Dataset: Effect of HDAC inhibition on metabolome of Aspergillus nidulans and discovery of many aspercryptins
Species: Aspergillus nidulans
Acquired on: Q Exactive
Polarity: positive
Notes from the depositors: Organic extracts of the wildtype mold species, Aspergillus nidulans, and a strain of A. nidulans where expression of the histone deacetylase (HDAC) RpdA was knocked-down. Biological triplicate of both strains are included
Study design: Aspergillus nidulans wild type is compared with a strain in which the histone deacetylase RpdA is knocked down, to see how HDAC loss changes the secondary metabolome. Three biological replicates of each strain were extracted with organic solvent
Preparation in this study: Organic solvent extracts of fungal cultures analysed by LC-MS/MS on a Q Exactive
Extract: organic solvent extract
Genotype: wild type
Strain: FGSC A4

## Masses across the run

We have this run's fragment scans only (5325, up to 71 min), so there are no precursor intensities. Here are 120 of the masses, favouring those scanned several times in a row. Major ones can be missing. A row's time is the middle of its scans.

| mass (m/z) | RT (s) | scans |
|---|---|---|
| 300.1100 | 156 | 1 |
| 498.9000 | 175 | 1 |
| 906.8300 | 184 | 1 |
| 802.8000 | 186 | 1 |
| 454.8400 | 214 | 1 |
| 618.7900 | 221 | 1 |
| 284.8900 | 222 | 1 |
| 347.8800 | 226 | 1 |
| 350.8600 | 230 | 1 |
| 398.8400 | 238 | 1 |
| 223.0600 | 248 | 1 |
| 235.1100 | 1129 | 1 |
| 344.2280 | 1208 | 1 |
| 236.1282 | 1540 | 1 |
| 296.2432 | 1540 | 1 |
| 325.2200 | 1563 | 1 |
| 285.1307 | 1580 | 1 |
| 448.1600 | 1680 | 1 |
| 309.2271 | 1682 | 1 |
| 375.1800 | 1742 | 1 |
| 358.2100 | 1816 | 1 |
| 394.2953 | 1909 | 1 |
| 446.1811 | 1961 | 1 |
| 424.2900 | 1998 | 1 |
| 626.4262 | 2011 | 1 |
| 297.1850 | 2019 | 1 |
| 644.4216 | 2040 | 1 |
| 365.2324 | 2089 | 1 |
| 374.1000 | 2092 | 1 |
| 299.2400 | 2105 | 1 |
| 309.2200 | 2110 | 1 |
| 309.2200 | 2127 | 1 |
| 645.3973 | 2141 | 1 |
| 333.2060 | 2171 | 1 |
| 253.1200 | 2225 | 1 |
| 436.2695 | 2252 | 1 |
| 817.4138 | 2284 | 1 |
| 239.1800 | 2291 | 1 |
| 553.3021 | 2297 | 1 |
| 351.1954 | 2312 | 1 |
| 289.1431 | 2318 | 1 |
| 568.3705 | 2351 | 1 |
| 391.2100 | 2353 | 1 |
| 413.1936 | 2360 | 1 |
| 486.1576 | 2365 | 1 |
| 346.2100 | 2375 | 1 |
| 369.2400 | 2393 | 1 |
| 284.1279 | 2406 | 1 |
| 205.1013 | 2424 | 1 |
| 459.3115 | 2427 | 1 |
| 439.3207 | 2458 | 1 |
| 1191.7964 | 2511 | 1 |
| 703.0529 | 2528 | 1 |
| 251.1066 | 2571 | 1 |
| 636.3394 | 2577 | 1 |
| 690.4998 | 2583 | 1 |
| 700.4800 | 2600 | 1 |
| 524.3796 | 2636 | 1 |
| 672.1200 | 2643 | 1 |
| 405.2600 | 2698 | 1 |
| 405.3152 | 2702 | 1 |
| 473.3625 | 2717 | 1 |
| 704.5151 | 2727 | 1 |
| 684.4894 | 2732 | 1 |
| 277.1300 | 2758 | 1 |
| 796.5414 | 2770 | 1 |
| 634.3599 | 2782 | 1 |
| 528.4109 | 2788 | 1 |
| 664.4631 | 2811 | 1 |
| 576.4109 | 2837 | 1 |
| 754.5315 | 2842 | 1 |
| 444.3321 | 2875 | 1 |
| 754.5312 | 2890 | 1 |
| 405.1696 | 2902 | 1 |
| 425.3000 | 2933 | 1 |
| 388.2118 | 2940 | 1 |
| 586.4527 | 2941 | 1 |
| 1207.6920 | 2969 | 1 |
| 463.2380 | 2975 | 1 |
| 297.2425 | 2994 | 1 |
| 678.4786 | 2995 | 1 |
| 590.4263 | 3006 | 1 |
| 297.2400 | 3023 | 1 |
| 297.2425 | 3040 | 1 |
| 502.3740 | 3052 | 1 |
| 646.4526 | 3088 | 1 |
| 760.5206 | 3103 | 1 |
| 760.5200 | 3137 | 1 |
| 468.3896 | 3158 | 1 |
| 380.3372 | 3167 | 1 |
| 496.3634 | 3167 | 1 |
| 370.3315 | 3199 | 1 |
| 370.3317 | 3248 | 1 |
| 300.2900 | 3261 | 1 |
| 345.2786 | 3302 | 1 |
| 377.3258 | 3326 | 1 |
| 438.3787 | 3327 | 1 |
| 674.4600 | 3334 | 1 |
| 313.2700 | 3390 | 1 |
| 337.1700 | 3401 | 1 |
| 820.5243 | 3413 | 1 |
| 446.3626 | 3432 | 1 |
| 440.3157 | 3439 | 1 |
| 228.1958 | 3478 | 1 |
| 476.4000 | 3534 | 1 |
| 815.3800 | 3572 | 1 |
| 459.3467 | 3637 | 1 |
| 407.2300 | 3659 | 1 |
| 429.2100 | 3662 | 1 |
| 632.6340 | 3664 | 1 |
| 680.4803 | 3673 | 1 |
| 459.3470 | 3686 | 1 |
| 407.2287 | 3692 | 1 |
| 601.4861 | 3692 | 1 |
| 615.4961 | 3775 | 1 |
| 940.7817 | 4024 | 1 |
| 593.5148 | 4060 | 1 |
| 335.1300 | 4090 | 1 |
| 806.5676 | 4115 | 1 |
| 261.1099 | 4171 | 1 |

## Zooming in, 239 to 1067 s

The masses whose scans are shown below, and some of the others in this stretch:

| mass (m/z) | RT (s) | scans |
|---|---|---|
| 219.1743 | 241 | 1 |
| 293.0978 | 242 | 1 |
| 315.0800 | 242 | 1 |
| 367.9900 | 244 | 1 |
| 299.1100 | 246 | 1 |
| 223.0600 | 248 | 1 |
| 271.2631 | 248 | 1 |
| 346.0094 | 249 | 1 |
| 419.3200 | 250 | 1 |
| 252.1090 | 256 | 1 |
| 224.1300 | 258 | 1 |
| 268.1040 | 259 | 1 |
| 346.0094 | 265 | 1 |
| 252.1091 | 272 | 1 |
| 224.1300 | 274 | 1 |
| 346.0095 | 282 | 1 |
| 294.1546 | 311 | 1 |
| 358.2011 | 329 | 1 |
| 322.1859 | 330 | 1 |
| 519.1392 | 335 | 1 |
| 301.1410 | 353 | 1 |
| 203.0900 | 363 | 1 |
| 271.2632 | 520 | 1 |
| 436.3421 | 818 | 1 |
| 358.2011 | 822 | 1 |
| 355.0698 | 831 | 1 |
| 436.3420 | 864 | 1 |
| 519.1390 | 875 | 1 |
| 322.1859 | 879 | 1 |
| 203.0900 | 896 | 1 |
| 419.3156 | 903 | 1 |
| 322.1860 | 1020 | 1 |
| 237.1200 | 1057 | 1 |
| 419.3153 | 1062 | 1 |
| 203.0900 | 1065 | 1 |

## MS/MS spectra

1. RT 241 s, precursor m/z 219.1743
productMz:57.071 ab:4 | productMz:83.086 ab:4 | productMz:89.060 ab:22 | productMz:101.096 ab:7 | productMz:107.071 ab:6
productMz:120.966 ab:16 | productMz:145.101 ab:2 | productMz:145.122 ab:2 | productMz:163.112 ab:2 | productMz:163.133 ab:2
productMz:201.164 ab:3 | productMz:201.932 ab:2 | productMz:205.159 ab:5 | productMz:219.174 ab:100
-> Ion formula C15H23O+; adduct and structure open.

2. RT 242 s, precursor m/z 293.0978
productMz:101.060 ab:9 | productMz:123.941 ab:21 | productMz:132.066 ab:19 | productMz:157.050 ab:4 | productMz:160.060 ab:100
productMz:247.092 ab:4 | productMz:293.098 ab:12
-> EDTA, C10H16N2O8, [M+H]+, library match (level 2). SMILES O=C(O)CN(CCN(CC(=O)O)CC(=O)O)CC(=O)O. Class: Organic acids and derivatives > Carboxylic acids and derivatives.
Peak formulas, by exact mass:
132.066 C5H10NO3+
160.060 C6H10NO4+ from *CCN(CC(=O)O)CC(=O)O
247.092 C9H15N2O6+ (CH2O2 lost)
293.098 C10H17N2O8+ (precursor)

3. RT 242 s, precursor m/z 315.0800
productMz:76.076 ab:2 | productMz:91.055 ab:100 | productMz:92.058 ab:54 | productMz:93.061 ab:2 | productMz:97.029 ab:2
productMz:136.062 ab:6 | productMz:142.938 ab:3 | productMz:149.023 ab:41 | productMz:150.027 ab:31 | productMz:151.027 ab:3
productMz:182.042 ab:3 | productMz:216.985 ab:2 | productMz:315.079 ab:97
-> Appears at about the same time as scan 2, and the two masses fit one molecule, C10H16N2O8, as [M+H]+ there and [M+Na]+ here. Likely EDTA, O=C(O)CN(CCN(CC(=O)O)CC(=O)O)CC(=O)O (C10H16N2O8, [M+Na]+). Likely class: Carboxylic acids and derivatives. This ion alone may not settle the call.
Peak formulas, by exact mass:
91.055 C7H7+
136.062 C4H10NO4+
149.023 C8H5O3+
315.079 C10H16N2NaO8+ (precursor)

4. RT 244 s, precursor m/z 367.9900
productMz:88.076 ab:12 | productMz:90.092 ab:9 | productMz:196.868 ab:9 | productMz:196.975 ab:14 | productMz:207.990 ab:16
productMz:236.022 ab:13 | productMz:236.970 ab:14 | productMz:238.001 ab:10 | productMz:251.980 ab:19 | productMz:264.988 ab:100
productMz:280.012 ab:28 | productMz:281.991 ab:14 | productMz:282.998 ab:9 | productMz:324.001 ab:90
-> Neutral losses: CO2 to 324.001, C3H2O3 to 281.991. Fragments with one fitting formula: 90.092 C4H12NO+, 88.076 C4H10NO+. Formula: undetermined. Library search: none.

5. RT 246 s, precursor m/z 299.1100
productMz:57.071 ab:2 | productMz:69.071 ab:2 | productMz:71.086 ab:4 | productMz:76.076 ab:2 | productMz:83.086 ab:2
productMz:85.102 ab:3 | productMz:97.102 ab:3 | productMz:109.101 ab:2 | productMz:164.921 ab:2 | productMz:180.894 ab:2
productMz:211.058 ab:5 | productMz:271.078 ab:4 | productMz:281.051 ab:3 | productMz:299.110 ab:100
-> Best ion formula, uncertain: C12H20NaO7+. This spectrum alone may not be enough to confirm it.
Structure candidates for C12H20O7 [M+Na]+, most likely first:
Triethyl citrate, CCOC(=O)CC(O)(CC(=O)OCC)C(=O)OCC (0.26)
not listed (0.74)
Peak formulas, by exact mass:
57.071 C4H9+
69.071 C5H9+
71.086 C5H11+
83.086 C6H11+
85.102 C6H13+
97.102 C7H13+
109.101 C8H13+
211.058 C8H12NaO5+ (C4H8O2 lost)
299.110 C12H20NaO7+ (precursor)

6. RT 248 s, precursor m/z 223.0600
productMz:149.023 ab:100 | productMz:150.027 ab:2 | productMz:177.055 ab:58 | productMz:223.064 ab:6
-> C11H11O5+; most likely C11H10O5 as [M+H]+. No structure assigned.
Structure candidates for C11H10O5 [M+H]+, most likely first:
ethyl 2-(1,3-benzodioxol-5-yl)-2-oxoacetate, CCOC(=O)C(=O)c1ccc2c(c1)OCO2 (0.05)
2-(2-oxopropoxycarbonyl)benzoic acid, CC(=O)COC(=O)c1ccccc1C(=O)O (0.04)
2-(oxiran-2-ylmethoxycarbonyl)benzoic acid, O=C(O)c1ccccc1C(=O)OCC1CO1 (0.03)
not listed (0.88)
Peak formulas, by exact mass:
149.023 C8H5O3+ (C3H6O2 lost)
177.055 C10H9O3+ (CH2O2 lost)

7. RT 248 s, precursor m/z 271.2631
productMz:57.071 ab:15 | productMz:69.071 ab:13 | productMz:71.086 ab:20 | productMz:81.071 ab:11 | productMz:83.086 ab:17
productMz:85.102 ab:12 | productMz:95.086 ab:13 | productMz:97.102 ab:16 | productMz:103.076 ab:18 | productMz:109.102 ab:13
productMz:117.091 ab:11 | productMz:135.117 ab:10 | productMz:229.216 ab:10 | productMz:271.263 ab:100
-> C17H35O2+; most likely C17H34O2 as [M+H]+. No structure assigned. Likely class: Fatty Acyls.
Structure candidates for C17H34O2 [M+H]+, most likely first:
Methyl hexadecanoate, CCCCCCCCCCCCCCCC(=O)OC (0.18)
not listed (0.82)
Peak formulas, by exact mass:
57.071 C4H9+
69.071 C5H9+
71.086 C5H11+
81.071 C6H9+
83.086 C6H11+
85.102 C6H13+
95.086 C7H11+
97.102 C7H13+
103.076 C5H11O2+
109.102 C8H13+
117.091 C6H13O2+
135.117 C10H15+
229.216 C14H29O2+ (C3H6 lost)
271.263 C17H35O2+ (precursor)

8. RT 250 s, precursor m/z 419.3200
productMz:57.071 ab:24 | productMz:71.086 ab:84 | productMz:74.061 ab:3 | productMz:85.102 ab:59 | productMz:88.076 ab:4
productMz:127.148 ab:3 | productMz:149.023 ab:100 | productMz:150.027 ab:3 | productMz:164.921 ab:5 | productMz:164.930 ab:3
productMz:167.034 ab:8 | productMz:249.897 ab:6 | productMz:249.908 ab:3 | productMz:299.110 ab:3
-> Fragments with one fitting formula: 85.102 C6H13+, 71.086 C5H11+. Candidate ion formulas, none certain: C23H47O4S+ 0.10. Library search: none.

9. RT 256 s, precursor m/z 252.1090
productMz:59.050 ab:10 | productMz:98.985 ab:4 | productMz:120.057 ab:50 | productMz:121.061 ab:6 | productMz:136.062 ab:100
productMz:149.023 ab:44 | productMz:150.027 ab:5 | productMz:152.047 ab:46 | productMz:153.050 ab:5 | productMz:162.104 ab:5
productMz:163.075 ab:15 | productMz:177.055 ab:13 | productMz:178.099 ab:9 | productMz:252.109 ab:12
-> C10H14N5O3+; most likely C10H13N5O3 as [M+H]+. No structure assigned.
Structure candidates for C10H13N5O3 [M+H]+, most likely first:
Deoxyadenosine, Nc1ncnc2c1ncn2C1CC(O)C(CO)O1 (0.19)
cordycepin, Nc1ncnc2c1ncn2C1OC(CO)CC1O (0.12)
5'-deoxyadenosine, CC1OC(n2cnc3c(N)ncnc32)C(O)C1O (0.06)
not listed (0.63)
Peak formulas, by exact mass:
59.050 C3H7O+
136.062 C5H6N5+
152.047 C6H6N3O2+
163.075 C8H9N3O+•
178.099 C9H12N3O+ (CH2N2O2 lost)
252.109 C10H14N5O3+ (precursor)

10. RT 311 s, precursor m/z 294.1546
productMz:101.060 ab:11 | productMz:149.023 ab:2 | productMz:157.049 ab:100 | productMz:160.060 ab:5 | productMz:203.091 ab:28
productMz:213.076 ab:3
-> Likely Triethyl citrate, CCOC(=O)CC(O)(CC(=O)OCC)C(=O)OCC or a close isomer (C12H20O7, [M+NH4]+). Likely class: Carboxylic acids and derivatives.
Structure candidates for C12H20O7 [M+NH4]+, most likely first:
Triethyl citrate, CCOC(=O)CC(O)(CC(=O)OCC)C(=O)OCC (0.43)
not listed (0.57)
Peak formulas, by exact mass:
101.060 C5H9O2+
157.049 C7H9O4+
160.060 C6H10NO4+
203.091 C9H15O5+ (C3H9NO2 lost)

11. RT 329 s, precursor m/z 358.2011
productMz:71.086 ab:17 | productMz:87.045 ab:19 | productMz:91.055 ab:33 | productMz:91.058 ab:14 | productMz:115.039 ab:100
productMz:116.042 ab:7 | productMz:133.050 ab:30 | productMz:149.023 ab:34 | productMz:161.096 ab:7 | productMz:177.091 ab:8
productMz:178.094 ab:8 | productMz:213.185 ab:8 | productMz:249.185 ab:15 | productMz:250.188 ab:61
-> C21H28NO4+; most likely C21H24O4 as [M+NH4]+. No structure assigned.
Peak formulas, by exact mass:
71.086 C5H11+
87.045 C4H7O2+
91.055 C7H7+
115.039 C5H7O3+
133.050 C5H9O4+
149.023 C8H5O3+
161.096 C11H13O+
177.091 C11H13O2+
249.185 C16H25O2+

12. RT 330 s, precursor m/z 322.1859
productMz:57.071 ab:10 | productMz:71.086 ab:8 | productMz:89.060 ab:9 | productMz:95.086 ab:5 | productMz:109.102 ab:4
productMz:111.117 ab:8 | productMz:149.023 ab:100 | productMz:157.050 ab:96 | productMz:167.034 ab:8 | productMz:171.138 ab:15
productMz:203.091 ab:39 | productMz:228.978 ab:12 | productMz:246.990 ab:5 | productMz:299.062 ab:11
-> C14H28NO7+; most likely C14H24O7 as [M+NH4]+. No structure assigned.
Structure candidates for C14H24O7 [M+NH4]+, most likely first:
CCCCOC(=O)CC(O)(CC(=O)OCC)C(=O)OCC (0.14)
triethyl 2-ethoxypropane-1,2,3-tricarboxylate, CCOC(=O)CC(CC(=O)OCC)(OCC)C(=O)OCC (0.07)
diethyl 2-(diethoxymethyl)-3-formylbutanedioate, CCOC(=O)C(C=O)C(C(=O)OCC)C(OCC)OCC (0.05)
not listed (0.74)
Peak formulas, by exact mass:
57.071 C4H9+
71.086 C5H11+
89.060 C4H9O2+
95.086 C7H11+
109.102 C8H13+
111.117 C8H15+
149.023 C8H5O3+
157.050 C7H9O4+
167.034 C8H7O4+
171.138 C10H19O2+
203.091 C9H15O5+

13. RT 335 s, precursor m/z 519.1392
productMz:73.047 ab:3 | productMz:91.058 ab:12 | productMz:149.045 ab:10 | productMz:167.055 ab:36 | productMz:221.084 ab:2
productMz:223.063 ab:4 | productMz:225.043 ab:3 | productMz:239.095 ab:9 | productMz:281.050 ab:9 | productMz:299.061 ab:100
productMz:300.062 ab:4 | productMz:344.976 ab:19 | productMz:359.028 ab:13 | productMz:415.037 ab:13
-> Reads as siloxane background ion.

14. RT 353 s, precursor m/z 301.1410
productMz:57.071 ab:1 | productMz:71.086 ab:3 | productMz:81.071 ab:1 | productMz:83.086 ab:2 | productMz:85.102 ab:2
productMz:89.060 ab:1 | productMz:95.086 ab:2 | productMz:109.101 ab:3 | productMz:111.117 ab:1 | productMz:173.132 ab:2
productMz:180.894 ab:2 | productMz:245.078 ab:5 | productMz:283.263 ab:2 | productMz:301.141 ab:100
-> C16H22NaO4+; most likely C16H22O4 as [M+Na]+. No structure assigned.
Peak formulas, by exact mass:
57.071 C4H9+
71.086 C5H11+
81.071 C6H9+
83.086 C6H11+
85.102 C6H13+
95.086 C7H11+
109.101 C8H13+
111.117 C8H15+
173.132 C13H17+
245.078 C12H14NaO4+ (C4H8 lost)
301.141 C16H22NaO4+ (precursor)

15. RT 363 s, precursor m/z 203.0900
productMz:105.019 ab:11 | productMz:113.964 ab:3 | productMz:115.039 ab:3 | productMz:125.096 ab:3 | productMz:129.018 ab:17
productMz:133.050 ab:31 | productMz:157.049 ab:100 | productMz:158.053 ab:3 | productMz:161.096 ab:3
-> Neutral losses: C2H6O to 157.049. Fragments with one fitting formula: 105.019 C3H5O4+. Formula: undetermined. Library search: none.

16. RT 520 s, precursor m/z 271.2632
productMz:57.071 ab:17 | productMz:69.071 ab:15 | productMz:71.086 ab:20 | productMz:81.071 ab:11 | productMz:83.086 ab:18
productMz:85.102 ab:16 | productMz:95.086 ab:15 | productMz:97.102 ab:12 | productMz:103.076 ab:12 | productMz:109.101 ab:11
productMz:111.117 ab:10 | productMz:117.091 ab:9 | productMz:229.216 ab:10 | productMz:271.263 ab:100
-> C17H35O2+; most likely C17H34O2 as [M+H]+. No structure assigned. Likely class: Fatty Acyls.
Structure candidates for C17H34O2 [M+H]+, most likely first:
Methyl hexadecanoate, CCCCCCCCCCCCCCCC(=O)OC (0.18)
not listed (0.82)
Peak formulas, by exact mass:
57.071 C4H9+
69.071 C5H9+
71.086 C5H11+
81.071 C6H9+
83.086 C6H11+
85.102 C6H13+
95.086 C7H11+
97.102 C7H13+
103.076 C5H11O2+
109.101 C8H13+
111.117 C8H15+
117.091 C6H13O2+
229.216 C14H29O2+ (C3H6 lost)
271.263 C17H35O2+ (precursor)

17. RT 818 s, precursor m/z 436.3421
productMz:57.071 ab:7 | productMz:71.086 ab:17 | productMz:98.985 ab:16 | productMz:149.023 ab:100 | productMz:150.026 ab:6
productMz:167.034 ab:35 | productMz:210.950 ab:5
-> C26H46NO4+; most likely C26H42O4 as [M+NH4]+. No structure assigned. Likely class: Benzene and substituted derivatives.
Structure candidates for C26H42O4 [M+NH4]+, most likely first:
Dinonyl phthalate, CCCCCCCCCOC(=O)c1ccccc1C(=O)OCCCCCCCCC (0.11)
Octyl decyl phthalate, CCCCCCCCCCOC(=O)c1ccccc1C(=O)OCCCCCCCC (0.05)
1-O-heptyl 2-O-undecyl benzene-1,2-dicarboxylate, CCCCCCCCCCCOC(=O)c1ccccc1C(=O)OCCCCCCC (0.04)
bis(2-ethylheptyl) benzene-1,2-dicarboxylate, CCCCCC(CC)COC(=O)c1ccccc1C(=O)OCC(CC)CCCCC (0.03)
not listed (0.77)
Peak formulas, by exact mass:
57.071 C4H9+
71.086 C5H11+
149.023 C8H5O3+
167.034 C8H7O4+

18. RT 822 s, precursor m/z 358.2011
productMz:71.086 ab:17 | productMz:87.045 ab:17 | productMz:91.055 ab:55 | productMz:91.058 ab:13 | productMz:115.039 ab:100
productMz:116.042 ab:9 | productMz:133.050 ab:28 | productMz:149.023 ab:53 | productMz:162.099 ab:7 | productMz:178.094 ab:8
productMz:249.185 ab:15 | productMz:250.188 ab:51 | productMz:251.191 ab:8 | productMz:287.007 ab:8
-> C21H28NO4+; most likely C21H24O4 as [M+NH4]+. No structure assigned.
Peak formulas, by exact mass:
71.086 C5H11+
87.045 C4H7O2+
91.055 C7H7+
115.039 C5H7O3+
133.050 C5H9O4+
149.023 C8H5O3+
249.185 C16H25O2+

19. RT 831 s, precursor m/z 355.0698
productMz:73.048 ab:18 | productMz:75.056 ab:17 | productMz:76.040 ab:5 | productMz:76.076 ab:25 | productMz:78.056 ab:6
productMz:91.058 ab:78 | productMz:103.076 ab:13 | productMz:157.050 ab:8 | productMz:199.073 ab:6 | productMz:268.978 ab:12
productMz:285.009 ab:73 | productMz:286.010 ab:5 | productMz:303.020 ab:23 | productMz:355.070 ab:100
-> Reads as siloxane background ion. This scan alone may not settle the call.

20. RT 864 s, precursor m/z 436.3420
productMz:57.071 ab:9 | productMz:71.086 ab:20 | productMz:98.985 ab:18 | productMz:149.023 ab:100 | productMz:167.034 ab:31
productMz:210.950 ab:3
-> C26H46NO4+; most likely C26H42O4 as [M+NH4]+. No structure assigned. Likely class: Benzene and substituted derivatives.
Structure candidates for C26H42O4 [M+NH4]+, most likely first:
Dinonyl phthalate, CCCCCCCCCOC(=O)c1ccccc1C(=O)OCCCCCCCCC (0.11)
Octyl decyl phthalate, CCCCCCCCCCOC(=O)c1ccccc1C(=O)OCCCCCCCC (0.05)
1-O-heptyl 2-O-undecyl benzene-1,2-dicarboxylate, CCCCCCCCCCCOC(=O)c1ccccc1C(=O)OCCCCCCC (0.04)
bis(2-ethylheptyl) benzene-1,2-dicarboxylate, CCCCCC(CC)COC(=O)c1ccccc1C(=O)OCC(CC)CCCCC (0.03)
not listed (0.77)
Peak formulas, by exact mass:
57.071 C4H9+
71.086 C5H11+
149.023 C8H5O3+
167.034 C8H7O4+

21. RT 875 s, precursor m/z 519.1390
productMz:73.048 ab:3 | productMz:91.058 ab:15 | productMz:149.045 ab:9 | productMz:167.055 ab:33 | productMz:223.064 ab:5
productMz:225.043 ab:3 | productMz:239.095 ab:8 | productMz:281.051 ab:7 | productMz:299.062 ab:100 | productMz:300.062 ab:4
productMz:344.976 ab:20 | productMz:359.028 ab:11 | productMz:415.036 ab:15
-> Reads as siloxane background ion.

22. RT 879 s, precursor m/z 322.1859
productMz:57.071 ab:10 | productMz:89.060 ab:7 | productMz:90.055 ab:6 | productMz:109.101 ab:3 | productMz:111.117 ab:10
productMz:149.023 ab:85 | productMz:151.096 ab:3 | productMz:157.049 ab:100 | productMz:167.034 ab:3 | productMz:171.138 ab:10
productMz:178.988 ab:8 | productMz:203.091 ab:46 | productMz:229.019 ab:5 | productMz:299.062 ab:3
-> C14H28NO7+; most likely C14H24O7 as [M+NH4]+. No structure assigned.
Structure candidates for C14H24O7 [M+NH4]+, most likely first:
CCCCOC(=O)CC(O)(CC(=O)OCC)C(=O)OCC (0.14)
triethyl 2-ethoxypropane-1,2,3-tricarboxylate, CCOC(=O)CC(CC(=O)OCC)(OCC)C(=O)OCC (0.07)
diethyl 2-(diethoxymethyl)-3-formylbutanedioate, CCOC(=O)C(C=O)C(C(=O)OCC)C(OCC)OCC (0.05)
not listed (0.74)
Peak formulas, by exact mass:
57.071 C4H9+
89.060 C4H9O2+
111.117 C8H15+
149.023 C8H5O3+
157.049 C7H9O4+
171.138 C10H19O2+
203.091 C9H15O5+

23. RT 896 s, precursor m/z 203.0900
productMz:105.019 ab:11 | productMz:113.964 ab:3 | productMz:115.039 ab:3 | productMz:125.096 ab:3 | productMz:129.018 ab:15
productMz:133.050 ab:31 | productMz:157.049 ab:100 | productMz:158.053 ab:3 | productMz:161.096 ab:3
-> Neutral losses: C2H6O to 157.049. Fragments with one fitting formula: 105.019 C3H5O4+. Formula: undetermined. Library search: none.

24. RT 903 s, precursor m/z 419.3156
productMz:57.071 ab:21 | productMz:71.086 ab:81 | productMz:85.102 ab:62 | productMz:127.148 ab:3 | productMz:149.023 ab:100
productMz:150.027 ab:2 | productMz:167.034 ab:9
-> C26H43O4+; most likely C26H42O4 as [M+H]+. No structure assigned. Likely class: Benzene and substituted derivatives.
Peak formulas, by exact mass:
57.071 C4H9+
71.086 C5H11+
85.102 C6H13+
149.023 C8H5O3+
167.034 C8H7O4+

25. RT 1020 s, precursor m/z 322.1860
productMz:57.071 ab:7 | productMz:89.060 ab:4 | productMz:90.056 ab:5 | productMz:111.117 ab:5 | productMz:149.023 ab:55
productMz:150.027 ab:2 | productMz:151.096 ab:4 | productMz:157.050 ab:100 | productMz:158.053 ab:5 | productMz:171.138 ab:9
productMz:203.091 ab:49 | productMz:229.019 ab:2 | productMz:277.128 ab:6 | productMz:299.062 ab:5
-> C14H28NO7+; most likely C14H24O7 as [M+NH4]+. No structure assigned. Likely class: Carboxylic acids and derivatives.
Structure candidates for C14H24O7 [M+NH4]+, most likely first:
CCCCOC(=O)CC(O)(CC(=O)OCC)C(=O)OCC (0.14)
triethyl 2-ethoxypropane-1,2,3-tricarboxylate, CCOC(=O)CC(CC(=O)OCC)(OCC)C(=O)OCC (0.07)
diethyl 2-(diethoxymethyl)-3-formylbutanedioate, CCOC(=O)C(C=O)C(C(=O)OCC)C(OCC)OCC (0.05)
not listed (0.74)
Peak formulas, by exact mass:
57.071 C4H9+
89.060 C4H9O2+
111.117 C8H15+
149.023 C8H5O3+
157.050 C7H9O4+
171.138 C10H19O2+
203.091 C9H15O5+
277.128 C12H21O7+ (C2H7N lost)

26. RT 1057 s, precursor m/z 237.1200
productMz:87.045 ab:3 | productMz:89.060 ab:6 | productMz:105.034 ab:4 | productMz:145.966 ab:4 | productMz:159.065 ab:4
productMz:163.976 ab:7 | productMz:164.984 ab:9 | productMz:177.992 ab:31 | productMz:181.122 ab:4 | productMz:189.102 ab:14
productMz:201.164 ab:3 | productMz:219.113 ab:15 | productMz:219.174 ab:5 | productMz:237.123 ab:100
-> Fragments with one fitting formula: 89.060 C4H9O2+, 87.045 C4H7O2+. Formula: undetermined. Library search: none.

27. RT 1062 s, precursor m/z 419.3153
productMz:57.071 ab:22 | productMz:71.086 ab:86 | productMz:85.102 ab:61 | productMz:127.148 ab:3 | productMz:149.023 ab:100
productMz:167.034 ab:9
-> C26H43O4+; most likely C26H42O4 as [M+H]+. No structure assigned. Likely class: Benzene and substituted derivatives.
Peak formulas, by exact mass:
57.071 C4H9+
71.086 C5H11+
85.102 C6H13+
149.023 C8H5O3+
167.034 C8H7O4+

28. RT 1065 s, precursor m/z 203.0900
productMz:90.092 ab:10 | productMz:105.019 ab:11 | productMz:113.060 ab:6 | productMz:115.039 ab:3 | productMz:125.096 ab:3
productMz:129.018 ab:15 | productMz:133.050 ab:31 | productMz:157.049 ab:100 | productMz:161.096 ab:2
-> Neutral losses: C2H6O to 157.049. Fragments with one fitting formula: 113.060 C6H9O2+, 105.019 C3H5O4+. Formula: undetermined. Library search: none.

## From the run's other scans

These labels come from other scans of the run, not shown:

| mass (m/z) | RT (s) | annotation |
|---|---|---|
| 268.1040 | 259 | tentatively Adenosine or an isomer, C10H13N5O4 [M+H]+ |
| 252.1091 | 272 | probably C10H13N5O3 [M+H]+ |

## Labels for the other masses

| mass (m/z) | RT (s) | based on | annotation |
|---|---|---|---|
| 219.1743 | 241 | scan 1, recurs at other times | probably C15H23O+ (perhaps background, or a peak's tail) |
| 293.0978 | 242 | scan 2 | putatively EDTA, C10H16N2O8 [M+H]+, usually a lab contaminant |
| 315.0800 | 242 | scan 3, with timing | probably [M+Na]+ of the molecule that gives 293.0978 (putatively EDTA), usually a lab contaminant |
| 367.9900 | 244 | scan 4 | unlabelled |
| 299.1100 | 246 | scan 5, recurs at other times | tentatively C12H20NaO7+ (perhaps background, or a peak's tail) |
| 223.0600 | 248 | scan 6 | probably C11H10O5 [M+H]+ |
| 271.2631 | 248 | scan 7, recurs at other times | probably C17H34O2 [M+H]+ (perhaps background, or a peak's tail) |
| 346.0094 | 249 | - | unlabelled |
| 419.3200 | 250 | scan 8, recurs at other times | unlabelled (perhaps background, or a peak's tail) |
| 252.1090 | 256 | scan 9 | probably C10H13N5O3 [M+H]+ |
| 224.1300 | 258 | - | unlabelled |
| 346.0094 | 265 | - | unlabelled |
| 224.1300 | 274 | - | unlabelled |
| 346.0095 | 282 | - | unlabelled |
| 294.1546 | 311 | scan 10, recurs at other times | likely Triethyl citrate or an isomer, C12H20O7 [M+NH4]+, usually a lab contaminant (perhaps background, or a peak's tail) |
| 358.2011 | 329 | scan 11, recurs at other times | probably C21H24O4 [M+NH4]+ (perhaps background, or a peak's tail) |
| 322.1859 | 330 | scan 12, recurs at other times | probably C14H24O7 [M+NH4]+ (perhaps background, or a peak's tail) |
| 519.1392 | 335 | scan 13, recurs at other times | probably a siloxane background ion (perhaps background, or a peak's tail) |
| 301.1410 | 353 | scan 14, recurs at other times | probably C16H22O4 [M+Na]+ (perhaps background, or a peak's tail) |
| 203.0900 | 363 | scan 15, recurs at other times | unlabelled (perhaps background, or a peak's tail) |
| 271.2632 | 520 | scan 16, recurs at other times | probably C17H34O2 [M+H]+ (perhaps background, or a peak's tail) |
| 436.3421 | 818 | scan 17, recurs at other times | probably C26H42O4 [M+NH4]+ (perhaps background, or a peak's tail) |
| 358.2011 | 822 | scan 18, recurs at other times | probably C21H24O4 [M+NH4]+ (perhaps background, or a peak's tail) |
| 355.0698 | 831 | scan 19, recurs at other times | probably a siloxane background ion (perhaps background, or a peak's tail) |
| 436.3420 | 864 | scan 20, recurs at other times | probably C26H42O4 [M+NH4]+ (perhaps background, or a peak's tail) |
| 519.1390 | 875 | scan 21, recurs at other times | probably a siloxane background ion (perhaps background, or a peak's tail) |
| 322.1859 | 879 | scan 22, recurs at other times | probably C14H24O7 [M+NH4]+ (perhaps background, or a peak's tail) |
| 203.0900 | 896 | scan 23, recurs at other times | unlabelled (perhaps background, or a peak's tail) |
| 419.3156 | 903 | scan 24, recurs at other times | probably C26H42O4 [M+H]+ (perhaps background, or a peak's tail) |
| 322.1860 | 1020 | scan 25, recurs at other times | probably C14H24O7 [M+NH4]+ (perhaps background, or a peak's tail) |
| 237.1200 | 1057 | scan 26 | unlabelled |
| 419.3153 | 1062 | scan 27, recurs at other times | probably C26H42O4 [M+H]+ (perhaps background, or a peak's tail) |
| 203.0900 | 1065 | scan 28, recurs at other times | unlabelled (perhaps background, or a peak's tail) |

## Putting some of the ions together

- At 242 s, 2 masses probably come from one molecule, putatively EDTA (C10H16N2O8), usually a lab contaminant: 293.0978 [M+H]+ and 315.0800 [M+Na]+.